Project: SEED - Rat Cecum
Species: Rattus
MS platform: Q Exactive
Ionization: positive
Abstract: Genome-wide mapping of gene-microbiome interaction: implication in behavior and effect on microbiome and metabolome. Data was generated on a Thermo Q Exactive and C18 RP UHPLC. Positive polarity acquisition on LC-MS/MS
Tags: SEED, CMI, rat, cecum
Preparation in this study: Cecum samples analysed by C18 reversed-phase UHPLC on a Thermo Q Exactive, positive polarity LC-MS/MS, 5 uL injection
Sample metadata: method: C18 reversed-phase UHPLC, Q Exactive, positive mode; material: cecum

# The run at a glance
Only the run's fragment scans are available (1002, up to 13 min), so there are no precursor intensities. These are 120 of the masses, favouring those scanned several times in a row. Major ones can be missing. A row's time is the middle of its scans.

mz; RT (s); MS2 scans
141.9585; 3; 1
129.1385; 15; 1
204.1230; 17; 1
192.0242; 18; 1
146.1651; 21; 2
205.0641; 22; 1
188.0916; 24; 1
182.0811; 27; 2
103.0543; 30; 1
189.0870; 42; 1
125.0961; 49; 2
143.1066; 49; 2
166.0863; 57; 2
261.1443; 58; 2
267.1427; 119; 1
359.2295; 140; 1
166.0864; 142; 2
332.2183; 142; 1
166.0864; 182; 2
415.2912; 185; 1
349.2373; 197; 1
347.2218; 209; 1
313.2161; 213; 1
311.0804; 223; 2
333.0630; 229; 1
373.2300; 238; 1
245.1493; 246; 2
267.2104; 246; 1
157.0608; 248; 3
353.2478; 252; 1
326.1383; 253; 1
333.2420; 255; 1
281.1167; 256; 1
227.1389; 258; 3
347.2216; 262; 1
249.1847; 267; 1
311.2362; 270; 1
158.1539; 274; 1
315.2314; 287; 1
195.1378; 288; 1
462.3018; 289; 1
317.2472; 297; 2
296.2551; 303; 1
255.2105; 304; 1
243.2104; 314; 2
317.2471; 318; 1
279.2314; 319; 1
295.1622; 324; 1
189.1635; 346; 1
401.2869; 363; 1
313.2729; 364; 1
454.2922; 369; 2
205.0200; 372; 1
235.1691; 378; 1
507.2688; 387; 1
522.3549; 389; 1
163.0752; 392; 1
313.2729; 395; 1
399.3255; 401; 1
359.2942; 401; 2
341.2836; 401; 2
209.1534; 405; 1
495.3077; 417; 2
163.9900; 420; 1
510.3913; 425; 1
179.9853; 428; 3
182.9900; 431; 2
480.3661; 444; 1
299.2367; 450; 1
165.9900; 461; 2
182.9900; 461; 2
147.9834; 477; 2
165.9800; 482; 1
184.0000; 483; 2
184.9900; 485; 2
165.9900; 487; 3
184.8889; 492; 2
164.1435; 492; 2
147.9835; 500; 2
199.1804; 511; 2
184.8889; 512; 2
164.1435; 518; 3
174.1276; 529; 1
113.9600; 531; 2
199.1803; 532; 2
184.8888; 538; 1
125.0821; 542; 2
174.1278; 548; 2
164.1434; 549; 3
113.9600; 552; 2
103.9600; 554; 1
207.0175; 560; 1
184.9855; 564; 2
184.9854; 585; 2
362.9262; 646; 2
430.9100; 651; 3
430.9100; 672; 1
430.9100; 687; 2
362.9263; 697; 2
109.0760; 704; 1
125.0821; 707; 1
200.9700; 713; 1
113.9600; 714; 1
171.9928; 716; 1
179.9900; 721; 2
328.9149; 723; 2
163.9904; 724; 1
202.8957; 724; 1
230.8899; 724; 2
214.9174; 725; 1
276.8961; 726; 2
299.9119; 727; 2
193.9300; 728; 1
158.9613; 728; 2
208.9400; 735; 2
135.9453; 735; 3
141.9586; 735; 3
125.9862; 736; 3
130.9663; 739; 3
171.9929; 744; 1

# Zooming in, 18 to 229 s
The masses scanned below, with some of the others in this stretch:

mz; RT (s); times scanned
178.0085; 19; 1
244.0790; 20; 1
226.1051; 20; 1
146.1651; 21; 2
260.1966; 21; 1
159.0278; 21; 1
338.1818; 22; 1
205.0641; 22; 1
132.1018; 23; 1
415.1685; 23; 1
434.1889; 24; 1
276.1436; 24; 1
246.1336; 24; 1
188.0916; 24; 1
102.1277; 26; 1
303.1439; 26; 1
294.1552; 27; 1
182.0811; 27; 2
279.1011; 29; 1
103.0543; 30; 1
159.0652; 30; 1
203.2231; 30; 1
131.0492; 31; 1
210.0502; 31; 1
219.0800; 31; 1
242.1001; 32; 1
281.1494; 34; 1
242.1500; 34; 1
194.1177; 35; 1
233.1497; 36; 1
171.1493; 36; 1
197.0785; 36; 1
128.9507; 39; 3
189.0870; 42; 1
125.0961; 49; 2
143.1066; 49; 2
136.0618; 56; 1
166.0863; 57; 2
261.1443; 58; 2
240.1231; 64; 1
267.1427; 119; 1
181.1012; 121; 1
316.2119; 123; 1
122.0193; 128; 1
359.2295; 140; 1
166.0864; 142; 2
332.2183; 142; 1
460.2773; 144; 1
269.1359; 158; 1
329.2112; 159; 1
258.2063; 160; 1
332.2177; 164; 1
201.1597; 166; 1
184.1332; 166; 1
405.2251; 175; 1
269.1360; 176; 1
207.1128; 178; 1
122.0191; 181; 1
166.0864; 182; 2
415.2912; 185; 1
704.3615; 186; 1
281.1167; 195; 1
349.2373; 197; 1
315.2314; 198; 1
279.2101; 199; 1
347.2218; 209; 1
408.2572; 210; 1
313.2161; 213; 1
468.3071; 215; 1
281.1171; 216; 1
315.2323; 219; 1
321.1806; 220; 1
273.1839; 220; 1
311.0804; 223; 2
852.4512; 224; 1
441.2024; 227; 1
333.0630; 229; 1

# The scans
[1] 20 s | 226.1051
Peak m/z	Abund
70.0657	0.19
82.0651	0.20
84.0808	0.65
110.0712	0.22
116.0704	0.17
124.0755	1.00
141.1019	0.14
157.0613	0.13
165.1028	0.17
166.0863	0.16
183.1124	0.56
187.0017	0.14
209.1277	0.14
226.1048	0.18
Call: Likely Acetylcarnitine, CC(=O)OC(CC(=O)O)C[N+](C)(C)C (C9H17NO4, [M+Na]+). Another ion of the same compound would help confirm this.
Annotated peaks: 70.0657: C4H8N+; 82.0651: C5H8N+; 84.0808: C5H10N+; 116.0704: C5H10NO2+; 124.0755: C7H10NO+; 166.0863: C9H12NO2+; 226.1048: C9H17NNaO4+ (precursor)

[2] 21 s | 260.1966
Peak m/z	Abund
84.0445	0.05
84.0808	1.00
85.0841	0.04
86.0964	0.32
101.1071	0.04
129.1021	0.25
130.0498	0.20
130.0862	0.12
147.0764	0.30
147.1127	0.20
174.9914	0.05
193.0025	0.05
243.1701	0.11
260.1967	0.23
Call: C12H26N3O3+; most likely C12H25N3O3 as [M+H]+. No structure assigned.
Annotated peaks: 84.0445: C4H6NO+; 84.0808: C5H10N+; 86.0964: C5H12N+; 101.1071: C5H13N2+; 129.1021: C6H13N2O+; 130.0498: C5H8NO3+; 130.0862: C6H12NO2+; 147.0764: C5H11N2O3+; 147.1127: C6H15N2O2+; 243.1701: C12H23N2O3+ (NH3 lost); 260.1967: C12H26N3O3+ (precursor)
Ranked candidates for C12H25N3O3 [M+H]+: Lysyl-Isoleucine, CCC(C)C(NC(=O)C(N)CCCCN)C(=O)O (0.09); isoleucyl-lysine, CCC(C)C(N)C(=O)NC(CCCCN)C(=O)O (0.05); H-Lys-Leu-OH, CC(C)CC(NC(=O)C(N)CCCCN)C(=O)O (0.05); 6-amino-2-(2-aminohexanoylamino)hexanoic acid, CCCCC(N)C(=O)NC(CCCCN)C(=O)O (0.03); none of these (0.78)

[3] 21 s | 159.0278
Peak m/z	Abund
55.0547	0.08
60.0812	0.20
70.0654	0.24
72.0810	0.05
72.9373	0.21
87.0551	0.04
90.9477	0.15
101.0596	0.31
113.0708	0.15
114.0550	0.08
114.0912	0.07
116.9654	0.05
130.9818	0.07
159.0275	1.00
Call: Reads as inorganic or metal-containing ion. A better scan would help confirm this.

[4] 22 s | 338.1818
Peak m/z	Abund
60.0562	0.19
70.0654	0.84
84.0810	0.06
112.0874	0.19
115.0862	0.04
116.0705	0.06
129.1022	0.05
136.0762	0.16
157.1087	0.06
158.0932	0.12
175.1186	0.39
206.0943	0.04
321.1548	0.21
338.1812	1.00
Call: [M+H]+ of C15H23N5O4; a weak lead is Arginyltyrosine, N=C(N)NCCCC(N)C(=O)NC(Cc1ccc(O)cc1)C(=O)O or something close to it.
Annotated peaks: 70.0654: C4H8N+; 84.0810: C5H10N+; 112.0874: C5H10N3+; 115.0862: C5H11N2O+; 116.0705: C5H10NO2+; 129.1022: C6H13N2O+; 136.0762: C8H10NO+; 157.1087: C6H13N4O+; 158.0932: C6H12N3O2+; 175.1186: C6H15N4O2+; 321.1548: C15H21N4O4+ (NH3 lost); 338.1812: C15H24N5O4+ (precursor)
Ranked candidates for C15H23N5O4 [M+H]+: Arginyltyrosine, N=C(N)NCCCC(N)C(=O)NC(Cc1ccc(O)cc1)C(=O)O (0.25); Kyotorphin, N=C(N)NCCCC(NC(=O)C(N)Cc1ccc(O)cc1)C(=O)O (0.10); none of these (0.65)

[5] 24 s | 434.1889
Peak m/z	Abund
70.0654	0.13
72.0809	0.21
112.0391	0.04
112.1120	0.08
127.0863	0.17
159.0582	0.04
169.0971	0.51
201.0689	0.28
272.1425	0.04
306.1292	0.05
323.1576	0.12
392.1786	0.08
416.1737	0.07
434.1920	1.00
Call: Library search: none. Tentative formulas, best first: C25H28N3O2S+, score 0.77. The first would be C25H27N3O2S as [M+H]+. Assuming C25H28N3O2S+: fragments: 392.1786 C23H26N3OS+, 323.1576 C20H23N2S+, 169.0971 C8H13N2O2+, 159.0582 C6H11N2OS+, 127.0863 C6H11N2O+, 112.1120 C7H14N+, 112.0391 C5H6NO2+, 72.0809 C4H10N+, 70.0654 C4H8N+. Precursor loses C2H2O to 392.1786.

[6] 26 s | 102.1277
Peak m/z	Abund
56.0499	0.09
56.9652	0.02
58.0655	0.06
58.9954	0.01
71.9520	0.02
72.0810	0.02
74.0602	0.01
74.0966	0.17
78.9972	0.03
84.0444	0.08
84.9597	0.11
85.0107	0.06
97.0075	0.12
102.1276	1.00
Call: Likely Triethylamine, CCN(CC)CC (C6H15N, [M+H]+).

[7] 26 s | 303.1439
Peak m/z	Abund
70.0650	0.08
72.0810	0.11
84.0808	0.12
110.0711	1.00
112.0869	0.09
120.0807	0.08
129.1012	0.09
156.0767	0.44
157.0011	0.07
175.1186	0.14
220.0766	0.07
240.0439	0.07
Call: Best ion formula, uncertain: C15H19N4O3+. A better scan would help confirm this.
Annotated peaks: 70.0650: C4H8N+; 72.0810: C4H10N+; 84.0808: C5H10N+; 110.0711: C5H8N3+; 112.0869: C5H10N3+; 120.0807: C8H10N+; 129.1012: C6H13N2O+; 156.0767: C6H10N3O2+

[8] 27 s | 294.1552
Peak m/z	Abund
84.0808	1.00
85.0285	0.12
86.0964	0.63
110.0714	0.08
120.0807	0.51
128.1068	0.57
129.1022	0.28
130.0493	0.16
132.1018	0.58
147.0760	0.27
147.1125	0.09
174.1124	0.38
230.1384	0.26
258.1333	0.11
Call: C12H24NO7+; most likely C12H23NO7 as [M+H]+. No structure assigned. A better scan would help confirm this.
Annotated peaks: 84.0808: C5H10N+; 85.0285: C4H5O2+; 86.0964: C5H12N+; 120.0807: C8H10N+; 128.1068: C7H14NO+; 130.0493: C5H8NO3+; 132.1018: C6H14NO2+; 174.1124: C8H16NO3+; 230.1384: C11H20NO4+ (CH2O2 + H2O lost); 258.1333: C12H20NO5+ (2 H2O lost)
Ranked candidates for C12H23NO7 [M+H]+: CC(C)CC(NC(C=O)C(O)C(O)C(O)CO)C(=O)O (0.19); CC(C)CC(NCC(=O)C(O)C(O)C(O)CO)C(=O)O (0.13); CC(C)CC(N)C(=O)OCC(=O)C(O)C(O)C(O)CO (0.03); none of these (0.65)

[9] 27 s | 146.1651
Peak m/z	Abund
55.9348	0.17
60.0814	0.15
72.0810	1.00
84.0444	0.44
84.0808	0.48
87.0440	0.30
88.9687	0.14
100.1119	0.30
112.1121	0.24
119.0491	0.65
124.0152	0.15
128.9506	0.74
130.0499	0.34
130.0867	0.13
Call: Likely spermidine, NCCCCNCCCN (C7H19N3, [M+H]+). Much of the strong signal is not assigned to this ion.

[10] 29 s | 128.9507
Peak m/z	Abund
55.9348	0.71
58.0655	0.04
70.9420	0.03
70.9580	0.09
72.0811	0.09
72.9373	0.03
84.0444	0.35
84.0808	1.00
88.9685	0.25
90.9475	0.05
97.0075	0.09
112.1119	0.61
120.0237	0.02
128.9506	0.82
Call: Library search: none. Formula: undetermined.

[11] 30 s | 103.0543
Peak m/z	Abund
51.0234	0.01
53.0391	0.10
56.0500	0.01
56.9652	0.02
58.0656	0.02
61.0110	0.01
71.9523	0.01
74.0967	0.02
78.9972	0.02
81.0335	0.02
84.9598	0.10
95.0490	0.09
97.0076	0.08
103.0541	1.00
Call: Ion formula C8H7+; adduct and structure open. A better scan would help confirm this.

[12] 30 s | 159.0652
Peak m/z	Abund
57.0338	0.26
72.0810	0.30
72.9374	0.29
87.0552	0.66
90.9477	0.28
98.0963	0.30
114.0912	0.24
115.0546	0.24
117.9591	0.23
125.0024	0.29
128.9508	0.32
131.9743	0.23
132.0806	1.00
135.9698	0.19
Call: Reads as inorganic or metal-containing ion. A better scan would help confirm this.

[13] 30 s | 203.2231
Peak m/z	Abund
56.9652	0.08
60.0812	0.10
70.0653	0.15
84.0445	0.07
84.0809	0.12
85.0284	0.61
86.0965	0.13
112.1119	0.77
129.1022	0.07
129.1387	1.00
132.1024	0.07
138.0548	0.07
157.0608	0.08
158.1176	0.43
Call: Spermine, NCCCNCCCCNCCCN; C10H26N4, [M+H]+. No standard was run. Much of the strong signal is not assigned to this ion.

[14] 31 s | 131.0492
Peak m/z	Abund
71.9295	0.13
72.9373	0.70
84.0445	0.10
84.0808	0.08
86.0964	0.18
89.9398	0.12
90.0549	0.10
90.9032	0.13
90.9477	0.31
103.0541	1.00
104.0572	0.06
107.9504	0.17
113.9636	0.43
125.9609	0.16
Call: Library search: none. Formula: undetermined. Precursor loses CO to 103.0541. Small ions: 103.0541 C8H7+, 84.0808 C5H10N+.

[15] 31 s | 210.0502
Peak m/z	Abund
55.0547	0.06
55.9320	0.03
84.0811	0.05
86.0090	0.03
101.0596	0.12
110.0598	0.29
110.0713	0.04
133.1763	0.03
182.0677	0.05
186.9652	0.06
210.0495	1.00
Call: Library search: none. Formula: undetermined. Small ions: 110.0713 C5H8N3+, 110.0598 C6H8NO+, 55.0547 C4H7+.

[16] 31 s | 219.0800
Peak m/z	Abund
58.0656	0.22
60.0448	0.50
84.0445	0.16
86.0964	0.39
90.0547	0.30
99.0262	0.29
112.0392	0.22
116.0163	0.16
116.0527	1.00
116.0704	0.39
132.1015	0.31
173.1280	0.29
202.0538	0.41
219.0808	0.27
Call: C8H15N2O3S+; most likely C8H14N2O3S as [M+H]+. No structure assigned. Class: Carboxylic acids and derivatives.
Annotated peaks: 58.0656: C3H8N+; 60.0448: C2H6NO+; 84.0445: C4H6NO+; 86.0964: C5H12N+; 90.0547: C3H8NO2+; 99.0262: C5H7S+; 112.0392: C5H6NO2+; 116.0163: C4H6NOS+; 116.0527: C5H10NS+; 116.0704: C5H10NO2+; 132.1015: C6H14NO2+ (C2HNOS lost); 202.0538: C8H12NO3S+ (NH3 lost); 219.0808: C8H15N2O3S+ (precursor)

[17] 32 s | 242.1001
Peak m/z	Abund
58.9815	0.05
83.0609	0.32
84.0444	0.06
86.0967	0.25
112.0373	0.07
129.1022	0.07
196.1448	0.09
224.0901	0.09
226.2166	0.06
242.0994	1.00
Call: Ion formula C9H17NNaO5+; adduct and structure open.

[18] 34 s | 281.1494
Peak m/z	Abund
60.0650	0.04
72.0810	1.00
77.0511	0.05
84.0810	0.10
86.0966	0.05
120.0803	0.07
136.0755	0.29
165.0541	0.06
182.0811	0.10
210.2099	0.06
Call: Likely Val-Tyr, CC(C)C(N)C(=O)NC(Cc1ccc(O)cc1)C(=O)O or a close isomer (C14H20N2O4, [M+H]+). Class: Carboxylic acids and derivatives.
Annotated peaks: 72.0810: C4H10N+; 84.0810: C5H10N+; 86.0966: C5H12N+; 120.0803: C8H10N+; 136.0755: C8H10NO+; 165.0541: C9H9O3+; 182.0811: C9H12NO3+ (C5H9NO lost)

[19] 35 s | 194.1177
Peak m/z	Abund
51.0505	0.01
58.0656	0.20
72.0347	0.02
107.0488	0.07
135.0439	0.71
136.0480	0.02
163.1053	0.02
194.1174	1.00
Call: [M]+ of C11H16NO2; best candidate, uncertain: (4-carboxyphenyl)methyl-trimethylazanium, C[N+](C)(C)Cc1ccc(C(=O)O)cc1.
Annotated peaks: 58.0656: C3H8N+; 107.0488: C7H7O+ (C4H9NO lost); 135.0439: C8H7O2+ (C3H9N lost); 194.1174: C11H16NO2+ (precursor)
Ranked candidates for C11H16NO2 [M]+: (4-carboxyphenyl)methyl-trimethylazanium, C[N+](C)(C)Cc1ccc(C(=O)O)cc1 (0.58); (3-carboxyphenyl)methyl-trimethylazanium, C[N+](C)(C)Cc1cccc(C(=O)O)c1 (0.06); none of these (0.36)

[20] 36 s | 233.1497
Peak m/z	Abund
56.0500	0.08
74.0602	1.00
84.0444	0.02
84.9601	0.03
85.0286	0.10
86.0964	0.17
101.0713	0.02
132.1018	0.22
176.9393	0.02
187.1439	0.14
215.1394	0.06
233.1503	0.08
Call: C10H21N2O4+; most likely C10H20N2O4 as [M+H]+. No structure assigned. Class: Carboxylic acids and derivatives.
Annotated peaks: 56.0500: C3H6N+; 74.0602: C3H8NO+; 85.0286: C4H5O2+; 86.0964: C5H12N+; 132.1018: C6H14NO2+; 187.1439: C9H19N2O2+ (CH2O2 lost); 215.1394: C10H19N2O3+ (H2O lost); 233.1503: C10H21N2O4+ (precursor)

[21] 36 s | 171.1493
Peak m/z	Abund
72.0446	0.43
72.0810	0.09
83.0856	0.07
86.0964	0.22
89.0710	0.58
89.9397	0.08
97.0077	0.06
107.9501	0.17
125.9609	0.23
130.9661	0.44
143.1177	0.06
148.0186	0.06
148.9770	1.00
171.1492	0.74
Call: Best ion formula, uncertain: C9H19N2O+.

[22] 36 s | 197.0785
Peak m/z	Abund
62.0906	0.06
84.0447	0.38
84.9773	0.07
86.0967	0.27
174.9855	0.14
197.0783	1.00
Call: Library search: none. Formula: undetermined.

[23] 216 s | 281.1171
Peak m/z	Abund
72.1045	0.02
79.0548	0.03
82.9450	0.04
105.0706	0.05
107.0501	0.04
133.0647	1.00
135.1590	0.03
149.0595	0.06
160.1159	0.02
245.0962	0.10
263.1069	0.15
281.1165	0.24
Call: Ion formula C18H17O3+; adduct and structure open.
Annotated peaks: 105.0706: C8H9+; 133.0647: C9H9O+; 149.0595: C9H9O2+; 245.0962: C18H13O+ (2 H2O lost); 263.1069: C18H15O2+ (H2O lost); 281.1165: C18H17O3+ (precursor)

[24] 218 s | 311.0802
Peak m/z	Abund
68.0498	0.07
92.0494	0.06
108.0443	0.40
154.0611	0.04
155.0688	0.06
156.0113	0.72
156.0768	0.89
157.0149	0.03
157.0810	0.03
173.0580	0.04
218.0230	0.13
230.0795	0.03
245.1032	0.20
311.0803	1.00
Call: Sulfadimethoxine, C12H14N4O4S, [M+H]+, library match (level 2). SMILES COc1cc(NS(=O)(=O)c2ccc(N)cc2)nc(OC)n1 The isomer Sulfadoxine (COc1ncnc(NS(=O)(=O)c2ccc(N)cc2)c1OC) fits about as well.
Annotated peaks: 92.0494: C6H6N+; 108.0443: C6H6NO+; 154.0611: C6H8N3O2+; 156.0113: C6H6NO2S+; 156.0768: C6H10N3O2+; 218.0230: C6H8N3O4S+ (C6H7N lost); 245.1032: C12H13N4O2+ (H2O2S lost); 311.0803: C12H15N4O4S+ (precursor)

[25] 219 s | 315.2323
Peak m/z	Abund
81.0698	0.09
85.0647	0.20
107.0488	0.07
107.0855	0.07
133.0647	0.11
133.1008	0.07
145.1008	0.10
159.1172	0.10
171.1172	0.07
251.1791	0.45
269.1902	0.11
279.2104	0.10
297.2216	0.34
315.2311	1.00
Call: Ion formula C21H31O2+; adduct and structure open.
Annotated peaks: 81.0698: C6H9+; 85.0647: C5H9O+; 107.0488: C7H7O+; 107.0855: C8H11+; 133.0647: C9H9O+; 133.1008: C10H13+; 145.1008: C11H13+; 159.1172: C12H15+; 171.1172: C13H15+; 251.1791: C19H23+; 269.1902: C19H25O+ (C2H6O lost); 279.2104: C21H27+ (2 H2O lost); 297.2216: C21H29O+ (H2O lost); 315.2311: C21H31O2+ (precursor)
Ranked candidates: 7-Dehydropregnenolone, CC(=O)C1CCC2C3=CC=C4CC(O)CCC4(C)C3CCC12C as [M+H]+ (0.18); CC12CCC(O)C=C1C=CC1C2CCC2(C)C1CCC21CCO1 as [M+H]+ (0.07); Alfaxalone, CC(=O)C1CCC2C3CCC4CC(O)CCC4(C)C3C(=O)CC12C as [M+H-H2O]+ (0.05); none of these (0.70)

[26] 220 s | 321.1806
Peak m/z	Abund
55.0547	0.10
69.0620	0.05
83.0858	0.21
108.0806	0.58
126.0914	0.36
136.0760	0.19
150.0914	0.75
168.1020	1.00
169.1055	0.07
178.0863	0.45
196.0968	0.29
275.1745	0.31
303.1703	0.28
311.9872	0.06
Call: C17H25N2O4+; most likely C17H24N2O4 as [M+H]+. No structure assigned.
Annotated peaks: 55.0547: C4H7+; 83.0858: C6H11+; 108.0806: C7H10N+; 126.0914: C7H12NO+; 136.0760: C8H10NO+; 150.0914: C9H12NO+; 168.1020: C9H14NO2+; 178.0863: C10H12NO2+; 196.0968: C10H14NO3+; 275.1745: C16H23N2O2+ (CH2O2 lost); 303.1703: C17H23N2O3+ (H2O lost)

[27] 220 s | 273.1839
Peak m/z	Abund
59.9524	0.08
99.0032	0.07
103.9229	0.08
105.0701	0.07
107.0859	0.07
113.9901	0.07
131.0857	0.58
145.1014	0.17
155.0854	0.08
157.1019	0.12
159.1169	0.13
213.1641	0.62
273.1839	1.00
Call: Ion formula C18H25O2+; adduct and structure open.
Annotated peaks: 105.0701: C8H9+; 107.0859: C8H11+; 131.0857: C10H11+; 145.1014: C11H13+; 155.0854: C12H11+; 157.1019: C12H13+; 159.1169: C12H15+; 213.1641: C16H21+ (C2H4O2 lost); 273.1839: C18H25O2+ (precursor)
Ranked candidates for C18H24O2 [M+H]+: CC1(CC(=O)O)CCCC2(C)c3ccccc3CCC12 (in silico) (0.09); COC(=O)C1(C)CCCC2(C)c3ccccc3CCC12 (0.04); Cc1ccc2c(c1)C1(C)CCCC(C)(C(=O)O)C1CC2 (0.03); none of these (0.84)

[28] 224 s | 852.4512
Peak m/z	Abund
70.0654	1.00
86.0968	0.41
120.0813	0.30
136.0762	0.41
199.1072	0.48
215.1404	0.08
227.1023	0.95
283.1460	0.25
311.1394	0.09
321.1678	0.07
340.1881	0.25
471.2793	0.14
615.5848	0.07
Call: C43H62N7O11+; most likely C43H61N7O11 as [M+H]+. No structure assigned.
Annotated peaks: 70.0654: C4H8N+; 86.0968: C5H12N+; 120.0813: C8H10N+; 136.0762: C8H10NO+; 199.1072: C9H15N2O3+; 227.1023: C10H15N2O4+; 311.1394: C18H19N2O3+; 340.1881: C17H22N7O+; 471.2793: C21H43O11+

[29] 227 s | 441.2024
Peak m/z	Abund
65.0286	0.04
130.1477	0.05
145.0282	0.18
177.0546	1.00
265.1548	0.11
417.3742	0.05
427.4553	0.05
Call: Diferuloyl putrescine, COc1cc(C=CC(=O)NCCCCNC(=O)C=Cc2ccc(O)c(OC)c2)ccc1O; C24H28N2O6, [M+H]+. No standard was run.
Annotated peaks: 145.0282: C9H5O2+; 177.0546: C10H9O3+ feruloyl acylium; 265.1548: C14H21N2O3+ from *NCCCCNC(=O)C=Cc1ccc(O)c(OC)c1
Ranked candidates for C24H28N2O6 [M+H]+: Diferuloyl putrescine, COc1cc(C=CC(=O)NCCCCNC(=O)C=Cc2ccc(O)c(OC)c2)ccc1O (0.92); none of these (0.08)

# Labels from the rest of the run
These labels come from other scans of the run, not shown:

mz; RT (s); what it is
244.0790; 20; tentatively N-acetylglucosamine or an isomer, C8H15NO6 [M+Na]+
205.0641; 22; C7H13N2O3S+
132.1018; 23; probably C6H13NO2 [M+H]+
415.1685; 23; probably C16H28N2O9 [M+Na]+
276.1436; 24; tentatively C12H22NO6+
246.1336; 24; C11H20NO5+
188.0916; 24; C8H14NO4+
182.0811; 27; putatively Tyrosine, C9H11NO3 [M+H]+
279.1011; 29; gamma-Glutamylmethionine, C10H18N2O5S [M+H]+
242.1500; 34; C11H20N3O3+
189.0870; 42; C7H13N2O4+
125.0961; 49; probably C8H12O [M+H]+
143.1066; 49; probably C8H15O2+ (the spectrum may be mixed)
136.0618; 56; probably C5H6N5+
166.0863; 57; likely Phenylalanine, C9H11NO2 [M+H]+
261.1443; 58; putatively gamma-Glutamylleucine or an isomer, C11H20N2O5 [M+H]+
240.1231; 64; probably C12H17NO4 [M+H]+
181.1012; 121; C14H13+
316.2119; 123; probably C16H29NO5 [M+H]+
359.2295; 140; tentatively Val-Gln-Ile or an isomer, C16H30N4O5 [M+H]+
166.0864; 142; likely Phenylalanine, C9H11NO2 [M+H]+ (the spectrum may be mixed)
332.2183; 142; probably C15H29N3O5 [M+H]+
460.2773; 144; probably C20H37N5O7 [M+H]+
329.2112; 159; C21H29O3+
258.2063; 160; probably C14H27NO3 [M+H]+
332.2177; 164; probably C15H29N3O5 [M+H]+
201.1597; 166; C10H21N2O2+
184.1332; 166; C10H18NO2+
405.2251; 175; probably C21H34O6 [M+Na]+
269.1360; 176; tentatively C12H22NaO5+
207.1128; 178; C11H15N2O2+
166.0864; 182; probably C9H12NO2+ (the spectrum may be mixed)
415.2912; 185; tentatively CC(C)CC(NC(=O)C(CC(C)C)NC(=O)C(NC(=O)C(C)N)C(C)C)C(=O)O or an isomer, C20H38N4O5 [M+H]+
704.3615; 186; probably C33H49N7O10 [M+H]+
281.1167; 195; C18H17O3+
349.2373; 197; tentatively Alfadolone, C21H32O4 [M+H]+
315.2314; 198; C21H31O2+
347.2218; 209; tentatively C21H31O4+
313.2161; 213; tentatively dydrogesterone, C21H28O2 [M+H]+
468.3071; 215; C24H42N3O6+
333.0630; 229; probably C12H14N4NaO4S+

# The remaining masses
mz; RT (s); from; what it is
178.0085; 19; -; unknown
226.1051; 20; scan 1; likely Acetylcarnitine, C9H17NO4 [M+Na]+
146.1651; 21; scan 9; likely spermidine, C7H19N3 [M+H]+ (the spectrum may be mixed)
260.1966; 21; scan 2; probably C12H25N3O3 [M+H]+
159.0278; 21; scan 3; probably an inorganic or metal-containing ion
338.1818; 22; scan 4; tentatively Arginyltyrosine or an isomer, C15H23N5O4 [M+H]+
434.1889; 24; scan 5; unknown
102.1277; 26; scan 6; likely Triethylamine, C6H15N [M+H]+, usually a lab contaminant
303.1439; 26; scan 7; tentatively C15H19N4O3+
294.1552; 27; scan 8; probably C12H23NO7 [M+H]+
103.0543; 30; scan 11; probably C8H7+
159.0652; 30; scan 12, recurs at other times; probably an inorganic or metal-containing ion (perhaps background, or a peak's tail)
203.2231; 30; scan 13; likely Spermine, C10H26N4 [M+H]+ (the spectrum may be mixed)
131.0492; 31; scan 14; unknown
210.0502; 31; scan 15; unknown
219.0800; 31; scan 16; probably C8H14N2O3S [M+H]+
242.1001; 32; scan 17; probably C9H17NNaO5+
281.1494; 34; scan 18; likely Val-Tyr or an isomer, C14H20N2O4 [M+H]+
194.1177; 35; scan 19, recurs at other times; tentatively (4-carboxyphenyl)methyl-trimethylazanium, C11H16NO2 [M]+, usually a lab contaminant (perhaps background, or a peak's tail)
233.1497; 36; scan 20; probably C10H20N2O4 [M+H]+
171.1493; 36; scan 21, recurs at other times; tentatively C9H19N2O+ (perhaps background, or a peak's tail)
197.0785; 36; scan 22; unknown
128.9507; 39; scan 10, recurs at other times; unknown (perhaps background, or a peak's tail)
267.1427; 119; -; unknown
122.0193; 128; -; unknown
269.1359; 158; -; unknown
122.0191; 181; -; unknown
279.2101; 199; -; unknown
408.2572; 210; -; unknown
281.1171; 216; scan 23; C18H17O3+
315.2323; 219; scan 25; C21H31O2+
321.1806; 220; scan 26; probably C17H24N2O4 [M+H]+
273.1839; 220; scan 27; C18H25O2+
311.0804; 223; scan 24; putatively Sulfadimethoxine or an isomer, C12H14N4O4S [M+H]+, often an added standard
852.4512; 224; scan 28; probably C43H61N7O11 [M+H]+
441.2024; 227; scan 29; Diferuloyl putrescine, C24H28N2O6 [M+H]+